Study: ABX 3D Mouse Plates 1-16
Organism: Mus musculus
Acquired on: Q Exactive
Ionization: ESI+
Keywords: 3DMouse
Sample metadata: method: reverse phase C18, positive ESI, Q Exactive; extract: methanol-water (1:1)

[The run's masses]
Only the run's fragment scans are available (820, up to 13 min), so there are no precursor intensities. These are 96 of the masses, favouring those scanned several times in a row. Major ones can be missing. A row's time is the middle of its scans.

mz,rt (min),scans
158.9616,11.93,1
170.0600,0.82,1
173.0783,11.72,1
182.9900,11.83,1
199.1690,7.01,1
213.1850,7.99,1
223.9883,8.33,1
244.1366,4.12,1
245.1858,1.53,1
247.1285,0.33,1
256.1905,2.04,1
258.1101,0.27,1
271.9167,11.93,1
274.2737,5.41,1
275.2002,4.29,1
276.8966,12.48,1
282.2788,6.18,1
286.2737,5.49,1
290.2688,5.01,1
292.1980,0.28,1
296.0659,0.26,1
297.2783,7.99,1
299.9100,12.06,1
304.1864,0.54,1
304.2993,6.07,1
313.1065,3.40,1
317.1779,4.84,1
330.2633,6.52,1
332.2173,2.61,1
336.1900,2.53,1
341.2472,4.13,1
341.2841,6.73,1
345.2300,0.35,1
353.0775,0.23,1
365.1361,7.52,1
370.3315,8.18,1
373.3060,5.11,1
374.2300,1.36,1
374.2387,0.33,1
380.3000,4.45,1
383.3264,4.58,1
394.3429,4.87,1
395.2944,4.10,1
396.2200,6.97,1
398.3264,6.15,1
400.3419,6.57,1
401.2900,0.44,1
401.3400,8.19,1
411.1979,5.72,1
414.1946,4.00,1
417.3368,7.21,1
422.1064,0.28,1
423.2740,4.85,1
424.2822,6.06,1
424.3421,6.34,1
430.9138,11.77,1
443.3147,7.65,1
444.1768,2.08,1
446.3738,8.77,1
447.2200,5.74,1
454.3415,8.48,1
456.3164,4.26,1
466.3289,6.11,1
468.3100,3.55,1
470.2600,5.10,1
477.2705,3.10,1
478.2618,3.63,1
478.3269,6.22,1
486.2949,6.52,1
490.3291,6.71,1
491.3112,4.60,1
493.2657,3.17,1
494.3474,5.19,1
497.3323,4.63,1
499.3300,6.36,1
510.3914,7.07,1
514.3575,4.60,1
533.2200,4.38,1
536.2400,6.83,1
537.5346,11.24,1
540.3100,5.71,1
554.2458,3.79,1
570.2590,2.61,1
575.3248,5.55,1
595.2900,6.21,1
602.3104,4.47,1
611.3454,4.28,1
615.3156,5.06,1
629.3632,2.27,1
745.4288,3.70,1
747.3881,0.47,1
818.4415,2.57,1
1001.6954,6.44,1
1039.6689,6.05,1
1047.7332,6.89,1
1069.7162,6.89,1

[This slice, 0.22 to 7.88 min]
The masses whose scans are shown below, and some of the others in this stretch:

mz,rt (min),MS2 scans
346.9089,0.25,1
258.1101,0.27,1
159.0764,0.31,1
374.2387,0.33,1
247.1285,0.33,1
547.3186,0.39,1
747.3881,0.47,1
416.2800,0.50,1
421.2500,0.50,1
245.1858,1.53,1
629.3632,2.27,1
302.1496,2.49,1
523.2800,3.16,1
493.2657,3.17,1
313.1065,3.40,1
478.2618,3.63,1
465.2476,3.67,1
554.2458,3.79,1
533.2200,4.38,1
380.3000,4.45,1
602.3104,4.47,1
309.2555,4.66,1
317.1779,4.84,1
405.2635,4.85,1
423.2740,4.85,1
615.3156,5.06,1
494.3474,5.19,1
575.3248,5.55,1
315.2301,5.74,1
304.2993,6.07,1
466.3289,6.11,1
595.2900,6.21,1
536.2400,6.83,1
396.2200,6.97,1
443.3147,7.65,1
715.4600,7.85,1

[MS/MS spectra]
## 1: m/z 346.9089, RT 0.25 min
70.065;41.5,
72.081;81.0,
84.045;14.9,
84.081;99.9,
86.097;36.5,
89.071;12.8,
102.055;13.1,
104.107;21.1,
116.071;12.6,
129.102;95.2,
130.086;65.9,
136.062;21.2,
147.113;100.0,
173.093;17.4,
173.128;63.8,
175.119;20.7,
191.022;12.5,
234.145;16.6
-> By mass alone: 136.062 C5H6N5+, 130.086 C6H12NO2+, 129.102 C6H13N2O+, 116.071 C5H10NO2+, 104.107 C5H14NO+, 102.055 C4H8NO2+, 89.071 C3H9N2O+, 86.097 C5H12N+, 84.081 C5H10N+, 84.045 C4H6NO+, 72.081 C4H10N+, 70.065 C4H8N+. Commonly read as 136.062 (protonated adenine), 104.107 (choline), 86.097 (leucine or isoleucine immonium), though other structures fit.

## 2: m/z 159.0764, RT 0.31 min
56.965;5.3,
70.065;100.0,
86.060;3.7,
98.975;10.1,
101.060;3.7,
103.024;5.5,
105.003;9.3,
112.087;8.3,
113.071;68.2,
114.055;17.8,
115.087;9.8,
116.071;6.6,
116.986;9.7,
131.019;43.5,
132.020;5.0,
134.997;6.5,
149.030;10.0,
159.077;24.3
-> Ion C6H11N2O3+, likely [M+H]+ of C6H10N2O3; structure open. (p = 0.74).
Assigned peaks: 159.077 precursor; 116.071 C5H10NO2+ (HNCO lost); 115.087 C5H11N2O+ (CO2 lost); 114.055 C5H8NO2+ (CH3NO lost); 113.071 C5H9N2O+ (CH2O2 lost); 70.065 C4H8N+ (C2H3NO3 lost)

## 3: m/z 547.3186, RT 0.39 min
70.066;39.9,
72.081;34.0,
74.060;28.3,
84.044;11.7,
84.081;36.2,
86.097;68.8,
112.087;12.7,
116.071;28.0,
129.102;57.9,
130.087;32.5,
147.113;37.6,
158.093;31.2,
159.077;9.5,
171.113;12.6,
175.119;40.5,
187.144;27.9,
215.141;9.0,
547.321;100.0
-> Tentative composition C22H43N8O8+. This ion alone may not settle the call. (p = 0.55).
Assigned peaks: 547.321 precursor; 215.141 C13H17N3+•; 187.144 C9H19N2O2+; 175.119 C6H15N4O2+; 171.113 C8H15N2O2+; 159.077 C6H11N2O3+; 158.093 C6H12N3O2+; 147.113 C6H15N2O2+; 130.087 C6H12NO2+; 129.102 C6H13N2O+; 116.071 C5H10NO2+; 112.087 C5H10N3+; 86.097 C5H12N+; 84.081 C5H10N+; 84.044 C4H6NO+; 74.060 C3H8NO+; 72.081 C4H10N+; 70.066 C4H8N+

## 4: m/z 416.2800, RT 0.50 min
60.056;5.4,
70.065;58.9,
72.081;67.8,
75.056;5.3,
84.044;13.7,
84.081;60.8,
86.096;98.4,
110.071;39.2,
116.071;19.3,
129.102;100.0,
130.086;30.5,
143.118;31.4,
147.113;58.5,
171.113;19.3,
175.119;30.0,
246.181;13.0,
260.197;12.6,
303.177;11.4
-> By mass alone: 171.113 C8H15N2O2+, 147.113 C6H15N2O2+, 143.118 C7H15N2O+, 130.086 C6H12NO2+, 129.102 C6H13N2O+, 116.071 C5H10NO2+, 110.071 C5H8N3+, 86.096 C5H12N+, 84.081 C5H10N+, 84.044 C4H6NO+, 75.056 C2H7N2O+, 72.081 C4H10N+, 70.065 C4H8N+. Commonly read as 110.071 (histidine immonium), 86.096 (leucine or isoleucine immonium), 84.081 (lysine or pipecolate immonium), though other structures fit.

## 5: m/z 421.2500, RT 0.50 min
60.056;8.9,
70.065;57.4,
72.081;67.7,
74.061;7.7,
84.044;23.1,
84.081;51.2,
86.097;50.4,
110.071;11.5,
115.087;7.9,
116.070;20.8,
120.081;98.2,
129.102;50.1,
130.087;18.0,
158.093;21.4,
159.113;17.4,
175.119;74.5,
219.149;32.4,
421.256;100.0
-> By mass alone: 159.113 C7H15N2O2+, 130.087 C6H12NO2+, 129.102 C6H13N2O+, 120.081 C8H10N+, 116.070 C5H10NO2+, 115.087 C5H11N2O+, 110.071 C5H8N3+, 86.097 C5H12N+, 84.081 C5H10N+, 84.044 C4H6NO+, 74.061 C3H8NO+, 72.081 C4H10N+, 70.065 C4H8N+. Commonly read as 120.081 (phenylalanine immonium), 86.097 (leucine or isoleucine immonium), 84.081 (lysine or pipecolate immonium), though other structures fit.

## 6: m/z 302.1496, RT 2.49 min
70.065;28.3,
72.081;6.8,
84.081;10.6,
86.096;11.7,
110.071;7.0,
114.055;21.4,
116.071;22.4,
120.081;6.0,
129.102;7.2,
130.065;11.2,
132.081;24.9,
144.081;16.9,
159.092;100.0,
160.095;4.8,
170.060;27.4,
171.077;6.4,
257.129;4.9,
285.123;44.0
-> Tentative: trp-pro (C16H19N3O3, [M+H]+), NC(Cc1c[nH]c2ccccc12)C(=O)N1CCCC1C(=O)O, or a close isomer. Class: Organic acids and derivatives > Carboxylic acids and derivatives.
Assigned peaks: 285.123 C16H17N2O3+ (NH3 lost); 257.129 C15H17N2O2+ (CH3NO lost); 170.060 C11H8NO+; 159.092 C10H11N2+; 144.081 C10H10N+; 132.081 C9H10N+

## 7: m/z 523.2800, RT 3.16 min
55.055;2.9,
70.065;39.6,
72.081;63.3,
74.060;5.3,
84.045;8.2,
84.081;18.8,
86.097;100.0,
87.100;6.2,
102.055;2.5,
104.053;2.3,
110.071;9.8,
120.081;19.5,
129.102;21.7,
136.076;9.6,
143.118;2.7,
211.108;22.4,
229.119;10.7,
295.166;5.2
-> By mass alone: 136.076 C8H10NO+, 129.102 C6H13N2O+, 120.081 C8H10N+, 110.071 C5H8N3+, 86.097 C5H12N+, 84.081 C5H10N+, 84.045 C4H6NO+, 74.060 C3H8NO+, 72.081 C4H10N+, 70.065 C4H8N+. Commonly read as 120.081 (phenylalanine immonium), 86.097 (leucine or isoleucine immonium), 84.081 (lysine or pipecolate immonium), though other structures fit. Ranked ion formulas (unconfirmed): C30H39N2O6+ 0.49.

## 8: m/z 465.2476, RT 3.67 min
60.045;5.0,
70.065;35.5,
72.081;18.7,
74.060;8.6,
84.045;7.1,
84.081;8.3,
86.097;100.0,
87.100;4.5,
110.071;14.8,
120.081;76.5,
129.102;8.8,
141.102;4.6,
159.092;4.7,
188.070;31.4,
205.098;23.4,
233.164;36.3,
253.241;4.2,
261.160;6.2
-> Ion C26H33N4O4+, likely [M+H]+ of C26H32N4O4; structure open. (p = 0.98).
Assigned peaks: 261.160 C15H21N2O2+; 233.164 C14H21N2O+; 205.098 C11H13N2O2+; 188.070 C11H10NO2+; 159.092 C10H11N2+; 141.102 C7H13N2O+; 129.102 C6H13N2O+; 120.081 C8H10N+; 110.071 C5H8N3+; 86.097 C5H12N+; 84.081 C5H10N+; 84.045 C4H6NO+; 74.060 C3H8NO+; 72.081 C4H10N+; 70.065 C4H8N+; 60.045 C2H6NO+

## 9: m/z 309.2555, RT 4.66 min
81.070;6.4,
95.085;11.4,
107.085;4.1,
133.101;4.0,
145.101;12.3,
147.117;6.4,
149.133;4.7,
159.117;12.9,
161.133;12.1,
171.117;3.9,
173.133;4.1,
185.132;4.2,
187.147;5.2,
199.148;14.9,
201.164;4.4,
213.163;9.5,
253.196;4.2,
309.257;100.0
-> By mass alone: 173.133 C13H17+, 161.133 C12H17+, 159.117 C12H15+, 149.133 C11H17+, 147.117 C11H15+, 145.101 C11H13+, 133.101 C10H13+, 107.085 C8H11+, 95.085 C7H11+, 81.070 C6H9+.

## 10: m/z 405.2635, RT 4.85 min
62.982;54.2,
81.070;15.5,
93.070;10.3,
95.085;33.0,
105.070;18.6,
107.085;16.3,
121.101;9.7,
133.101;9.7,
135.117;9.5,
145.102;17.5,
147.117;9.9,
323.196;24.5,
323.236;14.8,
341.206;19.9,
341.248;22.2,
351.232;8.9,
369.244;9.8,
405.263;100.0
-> Composition C24H37O5+; not identified further. (p = 0.99). Class: Steroids and steroid derivatives.
Assigned peaks: 405.263 precursor; 369.244 C24H33O3+ (2 H2O lost); 351.232 C24H31O2+ (3 H2O lost); 341.248 C23H33O2+ (CH2O2 + H2O lost); 323.236 C23H31O+; 147.117 C11H15+; 145.102 C11H13+; 135.117 C10H15+; 133.101 C10H13+; 121.101 C9H13+; 107.085 C8H11+; 105.070 C8H9+; 95.085 C7H11+; 93.070 C7H9+; 81.070 C6H9+

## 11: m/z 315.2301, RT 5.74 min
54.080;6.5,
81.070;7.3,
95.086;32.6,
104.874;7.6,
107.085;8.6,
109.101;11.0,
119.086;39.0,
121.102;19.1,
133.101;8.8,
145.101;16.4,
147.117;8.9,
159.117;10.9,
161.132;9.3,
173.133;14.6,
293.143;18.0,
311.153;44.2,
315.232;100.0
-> Tentative composition C21H31O2+. (p = 0.85).
Assigned peaks: 315.232 precursor; 173.133 C13H17+; 161.132 C12H17+; 159.117 C12H15+; 147.117 C11H15+; 145.101 C11H13+; 133.101 C10H13+; 121.102 C9H13+; 119.086 C9H11+; 109.101 C8H13+; 107.085 C8H11+; 95.086 C7H11+; 81.070 C6H9+

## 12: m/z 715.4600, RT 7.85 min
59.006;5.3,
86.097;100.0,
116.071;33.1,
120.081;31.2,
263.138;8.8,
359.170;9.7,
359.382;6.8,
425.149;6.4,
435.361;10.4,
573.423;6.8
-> By mass alone: 120.081 C8H10N+, 116.071 C5H10NO2+, 86.097 C5H12N+. Commonly read as 120.081 (phenylalanine immonium), 86.097 (leucine or isoleucine immonium), though other structures fit.

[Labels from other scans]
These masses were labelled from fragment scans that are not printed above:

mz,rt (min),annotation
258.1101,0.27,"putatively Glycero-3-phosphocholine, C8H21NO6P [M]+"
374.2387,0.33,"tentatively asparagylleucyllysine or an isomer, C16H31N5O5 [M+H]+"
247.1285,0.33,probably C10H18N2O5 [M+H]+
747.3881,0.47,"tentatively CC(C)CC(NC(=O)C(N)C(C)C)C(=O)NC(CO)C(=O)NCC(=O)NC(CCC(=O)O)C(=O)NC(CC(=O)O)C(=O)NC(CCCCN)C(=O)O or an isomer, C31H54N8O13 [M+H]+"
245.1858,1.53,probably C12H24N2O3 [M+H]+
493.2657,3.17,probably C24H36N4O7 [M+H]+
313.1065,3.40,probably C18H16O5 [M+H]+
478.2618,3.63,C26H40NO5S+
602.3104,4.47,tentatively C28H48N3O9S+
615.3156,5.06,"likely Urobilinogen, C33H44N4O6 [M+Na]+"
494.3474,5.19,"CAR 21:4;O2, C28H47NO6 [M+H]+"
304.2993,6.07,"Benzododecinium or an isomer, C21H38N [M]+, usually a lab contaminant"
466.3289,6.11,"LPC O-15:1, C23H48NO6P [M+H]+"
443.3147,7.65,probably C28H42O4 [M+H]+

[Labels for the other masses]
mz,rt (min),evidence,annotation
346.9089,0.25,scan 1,no label
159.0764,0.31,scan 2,probably C6H10N2O3 [M+H]+
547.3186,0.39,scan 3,tentatively C22H43N8O8+
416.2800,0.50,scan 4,no label
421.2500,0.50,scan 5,no label
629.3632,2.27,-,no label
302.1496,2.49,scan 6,"tentatively trp-pro or an isomer, C16H19N3O3 [M+H]+"
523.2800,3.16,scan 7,no label
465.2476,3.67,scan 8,probably C26H32N4O4 [M+H]+
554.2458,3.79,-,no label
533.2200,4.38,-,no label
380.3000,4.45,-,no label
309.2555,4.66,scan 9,no label
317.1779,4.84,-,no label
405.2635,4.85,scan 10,C24H37O5+
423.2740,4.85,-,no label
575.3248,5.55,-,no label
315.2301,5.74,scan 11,tentatively C21H31O2+
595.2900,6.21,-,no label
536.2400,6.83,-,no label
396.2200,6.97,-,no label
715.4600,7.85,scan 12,no label